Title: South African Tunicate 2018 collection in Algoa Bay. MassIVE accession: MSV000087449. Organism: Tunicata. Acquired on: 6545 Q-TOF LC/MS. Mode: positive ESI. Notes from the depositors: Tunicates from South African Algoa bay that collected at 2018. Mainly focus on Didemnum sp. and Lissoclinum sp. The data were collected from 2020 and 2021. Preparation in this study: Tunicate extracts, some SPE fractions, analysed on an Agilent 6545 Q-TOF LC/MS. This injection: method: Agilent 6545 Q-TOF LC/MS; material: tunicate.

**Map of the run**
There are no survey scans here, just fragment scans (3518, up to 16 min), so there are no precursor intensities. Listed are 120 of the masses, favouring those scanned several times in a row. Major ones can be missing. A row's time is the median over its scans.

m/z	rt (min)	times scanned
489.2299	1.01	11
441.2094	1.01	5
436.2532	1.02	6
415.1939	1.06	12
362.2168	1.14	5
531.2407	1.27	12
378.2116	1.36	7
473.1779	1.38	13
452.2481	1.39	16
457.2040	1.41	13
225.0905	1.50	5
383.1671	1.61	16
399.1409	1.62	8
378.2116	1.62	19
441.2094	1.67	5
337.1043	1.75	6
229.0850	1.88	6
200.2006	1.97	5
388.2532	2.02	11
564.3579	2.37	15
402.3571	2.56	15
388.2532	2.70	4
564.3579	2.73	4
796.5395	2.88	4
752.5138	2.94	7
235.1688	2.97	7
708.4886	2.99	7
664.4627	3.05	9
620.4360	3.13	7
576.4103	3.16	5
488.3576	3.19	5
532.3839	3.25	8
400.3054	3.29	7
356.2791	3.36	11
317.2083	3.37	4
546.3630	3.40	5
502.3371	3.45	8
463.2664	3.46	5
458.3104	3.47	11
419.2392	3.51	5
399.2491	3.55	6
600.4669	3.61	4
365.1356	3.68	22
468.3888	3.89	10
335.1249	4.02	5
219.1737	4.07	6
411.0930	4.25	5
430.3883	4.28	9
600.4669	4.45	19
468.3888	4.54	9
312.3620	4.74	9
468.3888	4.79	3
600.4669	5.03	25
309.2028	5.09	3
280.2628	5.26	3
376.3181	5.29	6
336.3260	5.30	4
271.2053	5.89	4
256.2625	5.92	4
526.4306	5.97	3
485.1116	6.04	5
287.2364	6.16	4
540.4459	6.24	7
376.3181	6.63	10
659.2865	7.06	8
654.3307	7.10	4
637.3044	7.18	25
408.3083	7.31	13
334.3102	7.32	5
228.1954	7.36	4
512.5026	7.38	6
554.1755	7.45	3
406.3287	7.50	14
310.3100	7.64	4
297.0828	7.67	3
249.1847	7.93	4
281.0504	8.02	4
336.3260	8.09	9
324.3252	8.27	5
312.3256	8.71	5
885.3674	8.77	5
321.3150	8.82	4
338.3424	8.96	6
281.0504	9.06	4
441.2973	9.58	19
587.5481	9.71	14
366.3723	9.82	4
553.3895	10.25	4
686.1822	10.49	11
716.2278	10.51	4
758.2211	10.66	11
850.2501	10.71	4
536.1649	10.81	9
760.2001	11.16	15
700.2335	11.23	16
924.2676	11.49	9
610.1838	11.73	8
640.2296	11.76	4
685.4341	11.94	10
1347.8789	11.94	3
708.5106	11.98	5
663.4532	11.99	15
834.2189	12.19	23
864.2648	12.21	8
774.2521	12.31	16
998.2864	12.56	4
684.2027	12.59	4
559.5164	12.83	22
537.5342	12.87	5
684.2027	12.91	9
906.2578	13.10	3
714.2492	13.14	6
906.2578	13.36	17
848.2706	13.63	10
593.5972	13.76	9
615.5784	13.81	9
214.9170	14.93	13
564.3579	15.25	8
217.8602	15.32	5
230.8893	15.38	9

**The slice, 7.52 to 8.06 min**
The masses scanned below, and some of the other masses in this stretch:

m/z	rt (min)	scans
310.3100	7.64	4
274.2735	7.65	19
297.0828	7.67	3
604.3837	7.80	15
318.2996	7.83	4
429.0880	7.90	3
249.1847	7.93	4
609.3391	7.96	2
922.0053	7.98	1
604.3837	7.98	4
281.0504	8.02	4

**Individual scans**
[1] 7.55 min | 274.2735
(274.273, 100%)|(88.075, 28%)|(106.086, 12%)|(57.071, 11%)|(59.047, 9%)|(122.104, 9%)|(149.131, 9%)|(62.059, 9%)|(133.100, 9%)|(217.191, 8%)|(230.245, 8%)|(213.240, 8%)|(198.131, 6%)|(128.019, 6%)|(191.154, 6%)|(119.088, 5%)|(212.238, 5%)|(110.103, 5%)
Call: Ion formula probably C16H36NO2+.

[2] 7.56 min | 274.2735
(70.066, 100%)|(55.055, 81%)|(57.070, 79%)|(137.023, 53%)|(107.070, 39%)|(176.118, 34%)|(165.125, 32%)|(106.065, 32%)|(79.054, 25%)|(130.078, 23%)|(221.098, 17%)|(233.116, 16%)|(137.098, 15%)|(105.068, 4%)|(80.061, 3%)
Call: Ion C16H36NO2+, likely [M+H]+ of C16H35NO2; structure open. (p = 0.85). Class: Fatty Acyls.
Annotated peaks: 55.055 C4H7+; 57.070 C4H9+; 70.066 C4H8N+; 79.054 C6H7+
Chance of each structure: 0.44 Lauryldiethanolamine, CCCCCCCCCCCCN(CCO)CCO as [M+H]+; 0.05 Ethyl myristate, CCCCCCCCCCCCCC(=O)OCC as [M+NH4]+; 0.51 something else

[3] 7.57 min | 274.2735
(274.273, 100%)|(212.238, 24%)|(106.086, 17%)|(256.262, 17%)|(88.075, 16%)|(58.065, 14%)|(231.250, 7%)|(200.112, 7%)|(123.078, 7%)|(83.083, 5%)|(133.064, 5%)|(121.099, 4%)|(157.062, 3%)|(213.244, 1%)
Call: Composition C16H36NO2+; not identified further. (p = 0.98).
Annotated peaks: 58.065 C3H8N+; 88.075 C4H10NO+ (loss of C12H26O); 106.086 C4H12NO2+ (loss of C12H24); 212.238 C14H30N+ (loss of C2H6O2); 256.262 C16H34NO+ (loss of H2O); 274.273 C16H36NO2+ (precursor)

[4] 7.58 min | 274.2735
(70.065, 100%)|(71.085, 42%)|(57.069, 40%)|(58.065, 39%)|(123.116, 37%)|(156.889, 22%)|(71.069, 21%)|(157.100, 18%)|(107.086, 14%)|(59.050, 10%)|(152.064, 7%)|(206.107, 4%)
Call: Composition C16H36NO2+; not identified further. (p = 0.99). Class: Fatty Acyls.
Annotated peaks: 57.069 C4H9+; 58.065 C3H8N+; 59.050 C3H7O+; 70.065 C4H8N+; 71.085 C5H11+; 107.086 C8H11+; 123.116 C9H15+

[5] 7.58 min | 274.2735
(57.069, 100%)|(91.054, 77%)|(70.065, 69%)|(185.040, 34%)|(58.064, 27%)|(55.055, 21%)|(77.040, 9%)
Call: [M+H]+ of C16H35NO2; a weak lead is Lauryldiethanolamine, CCCCCCCCCCCCN(CCO)CCO or something close to it. (p = 0.56).
Annotated peaks: 55.055 C4H7+; 57.069 C4H9+; 70.065 C4H8N+

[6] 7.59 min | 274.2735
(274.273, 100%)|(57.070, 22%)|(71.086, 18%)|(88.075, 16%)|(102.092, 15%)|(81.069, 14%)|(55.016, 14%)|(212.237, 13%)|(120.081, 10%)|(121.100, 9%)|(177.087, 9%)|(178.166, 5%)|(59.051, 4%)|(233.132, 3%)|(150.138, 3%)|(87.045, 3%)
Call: Composition C16H36NO2+; not identified further. (p = 0.91).
Annotated peaks: 57.070 C4H9+; 71.086 C5H11+; 81.069 C6H9+; 87.045 C4H7O2+; 88.075 C4H10NO+ (loss of C12H26O); 102.092 C5H12NO+ (loss of C11H24O); 212.237 C14H30N+ (loss of C2H6O2); 274.273 C16H36NO2+ (precursor)

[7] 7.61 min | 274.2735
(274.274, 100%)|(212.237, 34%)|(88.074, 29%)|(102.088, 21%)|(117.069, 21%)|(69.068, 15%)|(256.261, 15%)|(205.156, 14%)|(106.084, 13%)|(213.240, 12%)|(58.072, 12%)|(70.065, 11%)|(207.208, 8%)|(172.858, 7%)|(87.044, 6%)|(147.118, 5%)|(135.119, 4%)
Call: [M+H]+ of C16H35NO2; a weak lead is Lauryldiethanolamine, CCCCCCCCCCCCN(CCO)CCO or something close to it.

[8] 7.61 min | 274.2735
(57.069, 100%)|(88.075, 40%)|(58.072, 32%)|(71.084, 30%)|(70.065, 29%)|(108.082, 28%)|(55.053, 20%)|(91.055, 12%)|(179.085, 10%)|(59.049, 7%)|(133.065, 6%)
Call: Composition C16H36NO2+; not identified further. This scan alone may not settle the call. (p = 0.97).
Annotated peaks: 57.069 C4H9+; 59.049 C3H7O+; 70.065 C4H8N+; 88.075 C4H10NO+ (loss of C12H26O)

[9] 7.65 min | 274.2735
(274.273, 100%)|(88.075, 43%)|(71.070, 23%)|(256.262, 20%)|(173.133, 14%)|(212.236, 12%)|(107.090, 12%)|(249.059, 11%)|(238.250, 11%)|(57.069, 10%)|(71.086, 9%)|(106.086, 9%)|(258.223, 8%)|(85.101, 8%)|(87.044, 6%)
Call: Composition C16H36NO2+; not identified further.

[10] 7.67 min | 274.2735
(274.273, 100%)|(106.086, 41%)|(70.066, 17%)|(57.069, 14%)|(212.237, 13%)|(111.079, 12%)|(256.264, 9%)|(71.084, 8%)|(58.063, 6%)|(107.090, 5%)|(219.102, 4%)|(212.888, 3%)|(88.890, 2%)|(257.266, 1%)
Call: Ion C16H36NO2+, likely [M+H]+ of C16H35NO2; structure open. (p = 0.83).
Annotated peaks: 57.069 C4H9+; 70.066 C4H8N+; 106.086 C4H12NO2+ (loss of C12H24); 212.237 C14H30N+ (loss of C2H6O2); 256.264 C16H34NO+ (loss of H2O); 274.273 C16H36NO2+ (precursor)
Chance of each structure: 0.25 Lauryldiethanolamine, CCCCCCCCCCCCN(CCO)CCO as [M+H]+; 0.06 Palmitic acid, CCCCCCCCCCCCCCCC(=O)O as [M+NH4]+; 0.03 Methyl pentadecanoate, CCCCCCCCCCCCCCC(=O)OC as [M+NH4]+; 0.66 something else

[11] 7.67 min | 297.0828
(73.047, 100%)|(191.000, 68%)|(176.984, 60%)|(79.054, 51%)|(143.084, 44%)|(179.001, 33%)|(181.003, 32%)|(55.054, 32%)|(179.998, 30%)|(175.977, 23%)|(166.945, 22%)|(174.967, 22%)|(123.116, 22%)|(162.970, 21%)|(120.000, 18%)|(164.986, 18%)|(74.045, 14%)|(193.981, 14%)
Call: Fragments with one fitting formula: 79.054 C6H7+, 55.054 C4H7+. Formula: undetermined. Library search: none.

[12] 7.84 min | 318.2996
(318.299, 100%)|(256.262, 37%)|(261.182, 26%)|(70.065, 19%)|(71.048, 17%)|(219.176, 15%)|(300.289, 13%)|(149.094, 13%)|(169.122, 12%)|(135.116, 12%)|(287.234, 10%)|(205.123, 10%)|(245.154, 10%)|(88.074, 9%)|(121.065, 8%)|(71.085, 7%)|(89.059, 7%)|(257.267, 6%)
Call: Ion formula probably C18H40NO3+.

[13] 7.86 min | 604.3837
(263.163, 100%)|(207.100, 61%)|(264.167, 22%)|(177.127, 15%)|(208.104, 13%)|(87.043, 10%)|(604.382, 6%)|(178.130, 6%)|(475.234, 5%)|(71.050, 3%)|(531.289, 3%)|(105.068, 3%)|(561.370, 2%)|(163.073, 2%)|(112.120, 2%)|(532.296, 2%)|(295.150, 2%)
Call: Likely Cc1cc(CCC(=O)OCCOCCOCCOC(=O)CCc2cc(C)c(O)c(C(C)(C)C)c2)cc(C(C)(C)C)c1O (C34H50O8, [M+NH4]+). (p = 0.73).
Annotated peaks: 87.043 C4H7O2+; 177.127 C12H17O+ (*Cc1cc(C)c(O)c(C(C)(C)C)c1); 207.100 C12H15O3+; 263.163 C16H23O3+ (*CCOC(=O)CCc1cc(C)c(O)c(C(C)(C)C)c1); 475.234 C26H35O8+ (loss of C8H19N); 604.382 C34H54NO8+ (precursor)
Chance of each structure for C34H50O8 [M+NH4]+: 0.73 Cc1cc(CCC(=O)OCCOCCOCCOC(=O)CCc2cc(C)c(O)c(C(C)(C)C)c2)cc(C(C)(C)C)c1O; 0.05 Cc1cc(O)c(C(C)(C)C)cc1CCC(=O)OCCOCCOCCOC(=O)CCc1cc(C(C)(C)C)c(O)cc1C; 0.22 something else

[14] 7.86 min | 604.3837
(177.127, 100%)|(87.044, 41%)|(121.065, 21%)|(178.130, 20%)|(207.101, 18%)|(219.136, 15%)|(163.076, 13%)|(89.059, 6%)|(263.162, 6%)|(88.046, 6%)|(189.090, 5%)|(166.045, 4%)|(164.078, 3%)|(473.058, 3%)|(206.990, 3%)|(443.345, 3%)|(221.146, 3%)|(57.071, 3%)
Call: Likely Cc1cc(CCC(=O)OCCOCCOCCOC(=O)CCc2cc(C)c(O)c(C(C)(C)C)c2)cc(C(C)(C)C)c1O (C34H50O8, [M+NH4]+). (p = 0.83). Class: Benzene and substituted derivatives.
Annotated peaks: 87.044 C4H7O2+; 121.065 C8H9O+; 163.076 C10H11O2+; 177.127 C12H17O+ (*Cc1cc(C)c(O)c(C(C)(C)C)c1); 207.101 C12H15O3+
Chance of each structure for C34H50O8 [M+NH4]+: 0.83 Cc1cc(CCC(=O)OCCOCCOCCOC(=O)CCc2cc(C)c(O)c(C(C)(C)C)c2)cc(C(C)(C)C)c1O; 0.17 something else

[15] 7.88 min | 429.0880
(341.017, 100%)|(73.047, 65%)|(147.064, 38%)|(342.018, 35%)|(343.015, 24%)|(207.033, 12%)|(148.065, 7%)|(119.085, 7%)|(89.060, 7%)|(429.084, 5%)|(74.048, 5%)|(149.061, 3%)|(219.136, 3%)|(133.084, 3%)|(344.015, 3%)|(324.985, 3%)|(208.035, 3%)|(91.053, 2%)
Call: Likely siloxane background ion. (p = 0.95)

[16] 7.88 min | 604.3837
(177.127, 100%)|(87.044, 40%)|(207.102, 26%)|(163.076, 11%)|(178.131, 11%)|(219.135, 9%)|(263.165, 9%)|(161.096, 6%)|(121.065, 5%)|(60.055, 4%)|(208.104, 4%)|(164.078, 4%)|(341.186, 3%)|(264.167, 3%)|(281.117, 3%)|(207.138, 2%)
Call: Likely Cc1cc(CCC(=O)OCCOCCOCCOC(=O)CCc2cc(C)c(O)c(C(C)(C)C)c2)cc(C(C)(C)C)c1O (C34H50O8, [M+NH4]+). (p = 0.84). Class: Benzene and substituted derivatives.
Annotated peaks: 87.044 C4H7O2+; 121.065 C8H9O+; 161.096 C11H13O+; 163.076 C10H11O2+; 177.127 C12H17O+ (*Cc1cc(C)c(O)c(C(C)(C)C)c1); 207.102 C12H15O3+; 263.165 C16H23O3+ (*CCOC(=O)CCc1cc(C)c(O)c(C(C)(C)C)c1)
Chance of each structure for C34H50O8 [M+NH4]+: 0.84 Cc1cc(CCC(=O)OCCOCCOCCOC(=O)CCc2cc(C)c(O)c(C(C)(C)C)c2)cc(C(C)(C)C)c1O; 0.16 something else

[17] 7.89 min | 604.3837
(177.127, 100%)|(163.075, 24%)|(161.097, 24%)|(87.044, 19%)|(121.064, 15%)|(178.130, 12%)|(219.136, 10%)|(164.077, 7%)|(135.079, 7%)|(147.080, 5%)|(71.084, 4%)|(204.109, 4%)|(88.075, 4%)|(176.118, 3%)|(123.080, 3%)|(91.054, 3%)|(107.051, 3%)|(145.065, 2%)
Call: [M+NH4]+ of C34H50O8; a weak lead is Cc1cc(CCC(=O)OCCOCCOCCOC(=O)CCc2cc(C)c(O)c(C(C)(C)C)c2)cc(C(C)(C)C)c1O or something close to it. This scan alone may not settle the call. (p = 0.68).
Annotated peaks: 87.044 C4H7O2+; 147.080 C10H11O+; 161.097 C11H13O+; 163.075 C10H11O2+; 177.127 C12H17O+
Chance of each structure for C34H50O8 [M+NH4]+: 0.38 Cc1cc(CCC(=O)OCCOCCOCCOC(=O)CCc2cc(C)c(O)c(C(C)(C)C)c2)cc(C(C)(C)C)c1O; 0.62 something else

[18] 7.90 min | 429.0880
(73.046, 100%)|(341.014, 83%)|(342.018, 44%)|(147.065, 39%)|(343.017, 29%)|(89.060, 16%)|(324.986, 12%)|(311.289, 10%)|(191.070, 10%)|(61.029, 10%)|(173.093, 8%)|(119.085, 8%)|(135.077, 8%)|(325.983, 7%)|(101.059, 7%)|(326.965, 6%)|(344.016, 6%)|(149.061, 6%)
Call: Likely siloxane background ion. (p = 0.95)

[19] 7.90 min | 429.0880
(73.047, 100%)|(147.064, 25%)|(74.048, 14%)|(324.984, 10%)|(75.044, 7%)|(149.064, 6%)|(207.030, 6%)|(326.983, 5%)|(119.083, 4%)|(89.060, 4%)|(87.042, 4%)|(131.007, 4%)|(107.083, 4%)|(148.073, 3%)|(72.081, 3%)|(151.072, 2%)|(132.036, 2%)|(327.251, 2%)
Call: Likely siloxane background ion. (p = 0.95)

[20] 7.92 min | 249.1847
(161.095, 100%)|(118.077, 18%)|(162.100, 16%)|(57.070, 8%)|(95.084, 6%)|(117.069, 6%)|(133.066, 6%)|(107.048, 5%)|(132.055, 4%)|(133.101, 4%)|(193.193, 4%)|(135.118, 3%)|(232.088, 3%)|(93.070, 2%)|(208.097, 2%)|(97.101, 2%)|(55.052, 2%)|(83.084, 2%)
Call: Ion C16H25O2+, likely [M+H]+ of C16H24O2; structure open. (p = 0.85).
Annotated peaks: 57.070 C4H9+ (loss of C12H16O2); 107.048 C7H7O+ (loss of C9H18O); 118.077 C9H10+•; 133.101 C10H13+ (loss of C6H12O2); 161.095 C11H13O+ (loss of C5H12O)

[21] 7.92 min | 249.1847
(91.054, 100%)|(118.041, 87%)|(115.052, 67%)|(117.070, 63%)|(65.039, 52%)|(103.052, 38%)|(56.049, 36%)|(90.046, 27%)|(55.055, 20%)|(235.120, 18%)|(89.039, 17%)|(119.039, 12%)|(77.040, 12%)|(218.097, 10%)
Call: Ion formula probably C16H25O2+. (p = 0.87).
Annotated peaks: 55.055 C4H7+ (loss of C12H18O2); 65.039 C5H5+ (loss of C11H20O2); 89.039 C7H5+ (loss of C9H20O2); 90.046 C7H6+•; 91.054 C7H7+ (loss of C9H18O2); 117.070 C9H9+ (loss of C7H16O2); 118.041 C8H6O+•

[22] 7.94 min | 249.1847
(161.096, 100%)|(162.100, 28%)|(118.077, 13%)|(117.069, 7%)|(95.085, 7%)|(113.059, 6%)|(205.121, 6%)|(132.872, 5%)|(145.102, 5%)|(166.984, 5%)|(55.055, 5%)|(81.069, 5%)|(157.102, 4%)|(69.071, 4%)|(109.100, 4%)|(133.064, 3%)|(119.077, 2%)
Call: Ion formula probably C16H25O2+. This scan alone may not settle the call. (p = 0.81).
Annotated peaks: 55.055 C4H7+ (loss of C12H18O2); 95.085 C7H11+ (loss of C9H14O2); 113.059 C6H9O2+ (loss of C10H16); 117.069 C9H9+ (loss of C7H16O2); 145.102 C11H13+ (loss of C5H12O2); 161.096 C11H13O+ (loss of C5H12O); 205.121 C13H17O2+ (loss of C3H8)

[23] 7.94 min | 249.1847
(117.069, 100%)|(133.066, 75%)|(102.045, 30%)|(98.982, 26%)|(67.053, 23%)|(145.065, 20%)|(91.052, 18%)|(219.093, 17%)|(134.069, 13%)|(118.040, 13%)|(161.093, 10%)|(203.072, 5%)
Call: Ion formula probably C16H25O2+. (p = 0.55).
Annotated peaks: 67.053 C5H7+ (loss of C11H18O2); 117.069 C9H9+ (loss of C7H16O2); 133.066 C9H9O+ (loss of C7H16O)
Chance of each structure for C16H24O2 [M+H]+: 0.11 [2-(Dimethoxymethyl)-1-heptenyl]benzene, CCCCCC(=Cc1ccccc1)C(OC)OC; 0.05 2-[(2-heptylphenoxy)methyl]oxirane, CCCCCCCc1ccccc1OCC1CO1; 0.84 something else

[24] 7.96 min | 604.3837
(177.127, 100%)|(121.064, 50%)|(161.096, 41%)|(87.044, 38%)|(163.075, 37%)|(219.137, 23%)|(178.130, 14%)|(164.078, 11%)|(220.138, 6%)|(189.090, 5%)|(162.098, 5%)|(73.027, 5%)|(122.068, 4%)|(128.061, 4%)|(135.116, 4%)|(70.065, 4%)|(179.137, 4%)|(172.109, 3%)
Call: Likely Cc1cc(CCC(=O)OCCOCCOCCOC(=O)CCc2cc(C)c(O)c(C(C)(C)C)c2)cc(C(C)(C)C)c1O (C34H50O8, [M+NH4]+). (p = 0.71). Class: Benzene and substituted derivatives.
Annotated peaks: 73.027 C3H5O2+; 87.044 C4H7O2+; 121.064 C8H9O+; 135.116 C10H15+; 161.096 C11H13O+; 163.075 C10H11O2+; 177.127 C12H17O+ (*Cc1cc(C)c(O)c(C(C)(C)C)c1); 189.090 C12H13O2+; 219.137 C14H19O2+ (*C(=O)CCc1cc(C)c(O)c(C(C)(C)C)c1)
Chance of each structure for C34H50O8 [M+NH4]+: 0.71 Cc1cc(CCC(=O)OCCOCCOCCOC(=O)CCc2cc(C)c(O)c(C(C)(C)C)c2)cc(C(C)(C)C)c1O; 0.03 Cc1cc(CCC(=O)OCCOCCOCCOC(=O)CCc2cc(C)c(O)c(C(C)(C)C)c2)cc(CC(C)C)c1O; 0.26 something else

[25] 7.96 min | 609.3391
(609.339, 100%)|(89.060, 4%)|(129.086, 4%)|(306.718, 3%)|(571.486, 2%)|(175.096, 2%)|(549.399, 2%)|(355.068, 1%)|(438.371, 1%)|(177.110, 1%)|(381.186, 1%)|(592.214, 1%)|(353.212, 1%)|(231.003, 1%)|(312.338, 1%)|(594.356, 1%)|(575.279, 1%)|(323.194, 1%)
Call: Ion formula probably C34H50NaO8+. This scan alone may not settle the call.

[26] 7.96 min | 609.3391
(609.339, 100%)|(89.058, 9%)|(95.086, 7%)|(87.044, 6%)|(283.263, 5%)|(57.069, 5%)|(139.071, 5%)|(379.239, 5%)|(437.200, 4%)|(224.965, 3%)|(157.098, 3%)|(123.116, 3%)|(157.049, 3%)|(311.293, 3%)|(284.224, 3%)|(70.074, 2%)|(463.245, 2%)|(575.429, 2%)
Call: Ion formula probably C34H50NaO8+. This scan alone may not settle the call.

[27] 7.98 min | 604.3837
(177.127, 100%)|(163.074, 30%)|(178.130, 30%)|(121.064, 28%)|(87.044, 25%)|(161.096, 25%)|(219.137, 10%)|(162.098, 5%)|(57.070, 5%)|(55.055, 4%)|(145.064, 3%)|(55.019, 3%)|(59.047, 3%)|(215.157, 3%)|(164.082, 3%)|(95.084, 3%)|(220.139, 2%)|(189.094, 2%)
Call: Likely Cc1cc(CCC(=O)OCCOCCOCCOC(=O)CCc2cc(C)c(O)c(C(C)(C)C)c2)cc(C(C)(C)C)c1O (C34H50O8, [M+NH4]+). (p = 0.72). Class: Benzene and substituted derivatives.
Annotated peaks: 57.070 C4H9+ (*C(C)(C)C); 87.044 C4H7O2+; 121.064 C8H9O+; 161.096 C11H13O+; 177.127 C12H17O+ (*Cc1cc(C)c(O)c(C(C)(C)C)c1); 219.137 C14H19O2+ (*C(=O)CCc1cc(C)c(O)c(C(C)(C)C)c1)
Chance of each structure for C34H50O8 [M+NH4]+: 0.72 Cc1cc(CCC(=O)OCCOCCOCCOC(=O)CCc2cc(C)c(O)c(C(C)(C)C)c2)cc(C(C)(C)C)c1O; 0.03 Cc1cc(CCC(=O)OCCOCCOCCOC(=O)CCc2cc(C)c(O)c(C(C)(C)C)c2)cc(CC(C)C)c1O; 0.25 something else

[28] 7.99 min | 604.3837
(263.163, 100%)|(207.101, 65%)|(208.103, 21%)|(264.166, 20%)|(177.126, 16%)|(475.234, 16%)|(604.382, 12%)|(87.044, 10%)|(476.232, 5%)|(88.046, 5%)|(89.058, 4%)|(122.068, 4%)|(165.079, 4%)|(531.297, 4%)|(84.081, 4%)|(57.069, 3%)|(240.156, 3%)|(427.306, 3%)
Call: Likely Cc1cc(CCC(=O)OCCOCCOCCOC(=O)CCc2cc(C)c(O)c(C(C)(C)C)c2)cc(C(C)(C)C)c1O (C34H50O8, [M+NH4]+). (p = 0.73). Class: Benzene and substituted derivatives.
Annotated peaks: 87.044 C4H7O2+; 207.101 C12H15O3+; 263.163 C16H23O3+ (*CCOC(=O)CCc1cc(C)c(O)c(C(C)(C)C)c1); 475.234 C26H35O8+ (loss of C8H19N); 531.297 C30H43O8+ (loss of C4H11N); 604.382 C34H54NO8+ (precursor)
Chance of each structure for C34H50O8 [M+NH4]+: 0.73 Cc1cc(CCC(=O)OCCOCCOCCOC(=O)CCc2cc(C)c(O)c(C(C)(C)C)c2)cc(C(C)(C)C)c1O; 0.05 Cc1cc(O)c(C(C)(C)C)cc1CCC(=O)OCCOCCOCCOC(=O)CCc1cc(C(C)(C)C)c(O)cc1C; 0.22 something else

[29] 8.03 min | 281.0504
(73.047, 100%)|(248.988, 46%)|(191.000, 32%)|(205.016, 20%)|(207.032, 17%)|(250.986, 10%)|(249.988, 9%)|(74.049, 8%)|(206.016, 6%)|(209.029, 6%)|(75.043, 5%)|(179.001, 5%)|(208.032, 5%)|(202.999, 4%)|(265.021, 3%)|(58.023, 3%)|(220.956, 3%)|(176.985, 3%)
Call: Likely siloxane background ion. (p = 0.95)

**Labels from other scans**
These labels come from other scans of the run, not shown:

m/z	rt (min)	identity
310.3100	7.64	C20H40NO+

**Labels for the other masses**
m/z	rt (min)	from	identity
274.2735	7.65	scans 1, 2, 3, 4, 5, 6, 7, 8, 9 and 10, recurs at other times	tentatively Lauryldiethanolamine or an isomer, C16H35NO2 [M+H]+, usually a lab contaminant (perhaps background, or a peak's tail)
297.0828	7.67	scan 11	unknown
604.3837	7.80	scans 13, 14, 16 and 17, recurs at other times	likely Cc1cc(CCC(=O)OCCOCCOCCOC(=O)CCc2cc(C)c(O)c(C(C)(C)C)c2)cc(C(C)(C)C)c1O, C34H50O8 [M+NH4]+, usually a lab contaminant (perhaps background, or a peak's tail)
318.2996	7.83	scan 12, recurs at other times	tentatively C18H40NO3+ (perhaps background, or a peak's tail)
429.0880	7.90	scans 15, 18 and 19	probably a siloxane background ion
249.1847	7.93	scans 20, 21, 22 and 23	probably C16H24O2 [M+H]+
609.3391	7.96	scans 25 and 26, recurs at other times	tentatively C34H50NaO8+ (perhaps background, or a peak's tail)
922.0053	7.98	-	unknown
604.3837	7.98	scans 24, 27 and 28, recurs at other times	likely Cc1cc(CCC(=O)OCCOCCOCCOC(=O)CCc2cc(C)c(O)c(C(C)(C)C)c2)cc(C(C)(C)C)c1O, C34H50O8 [M+NH4]+, usually a lab contaminant (perhaps background, or a peak's tail)
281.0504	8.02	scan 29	probably a siloxane background ion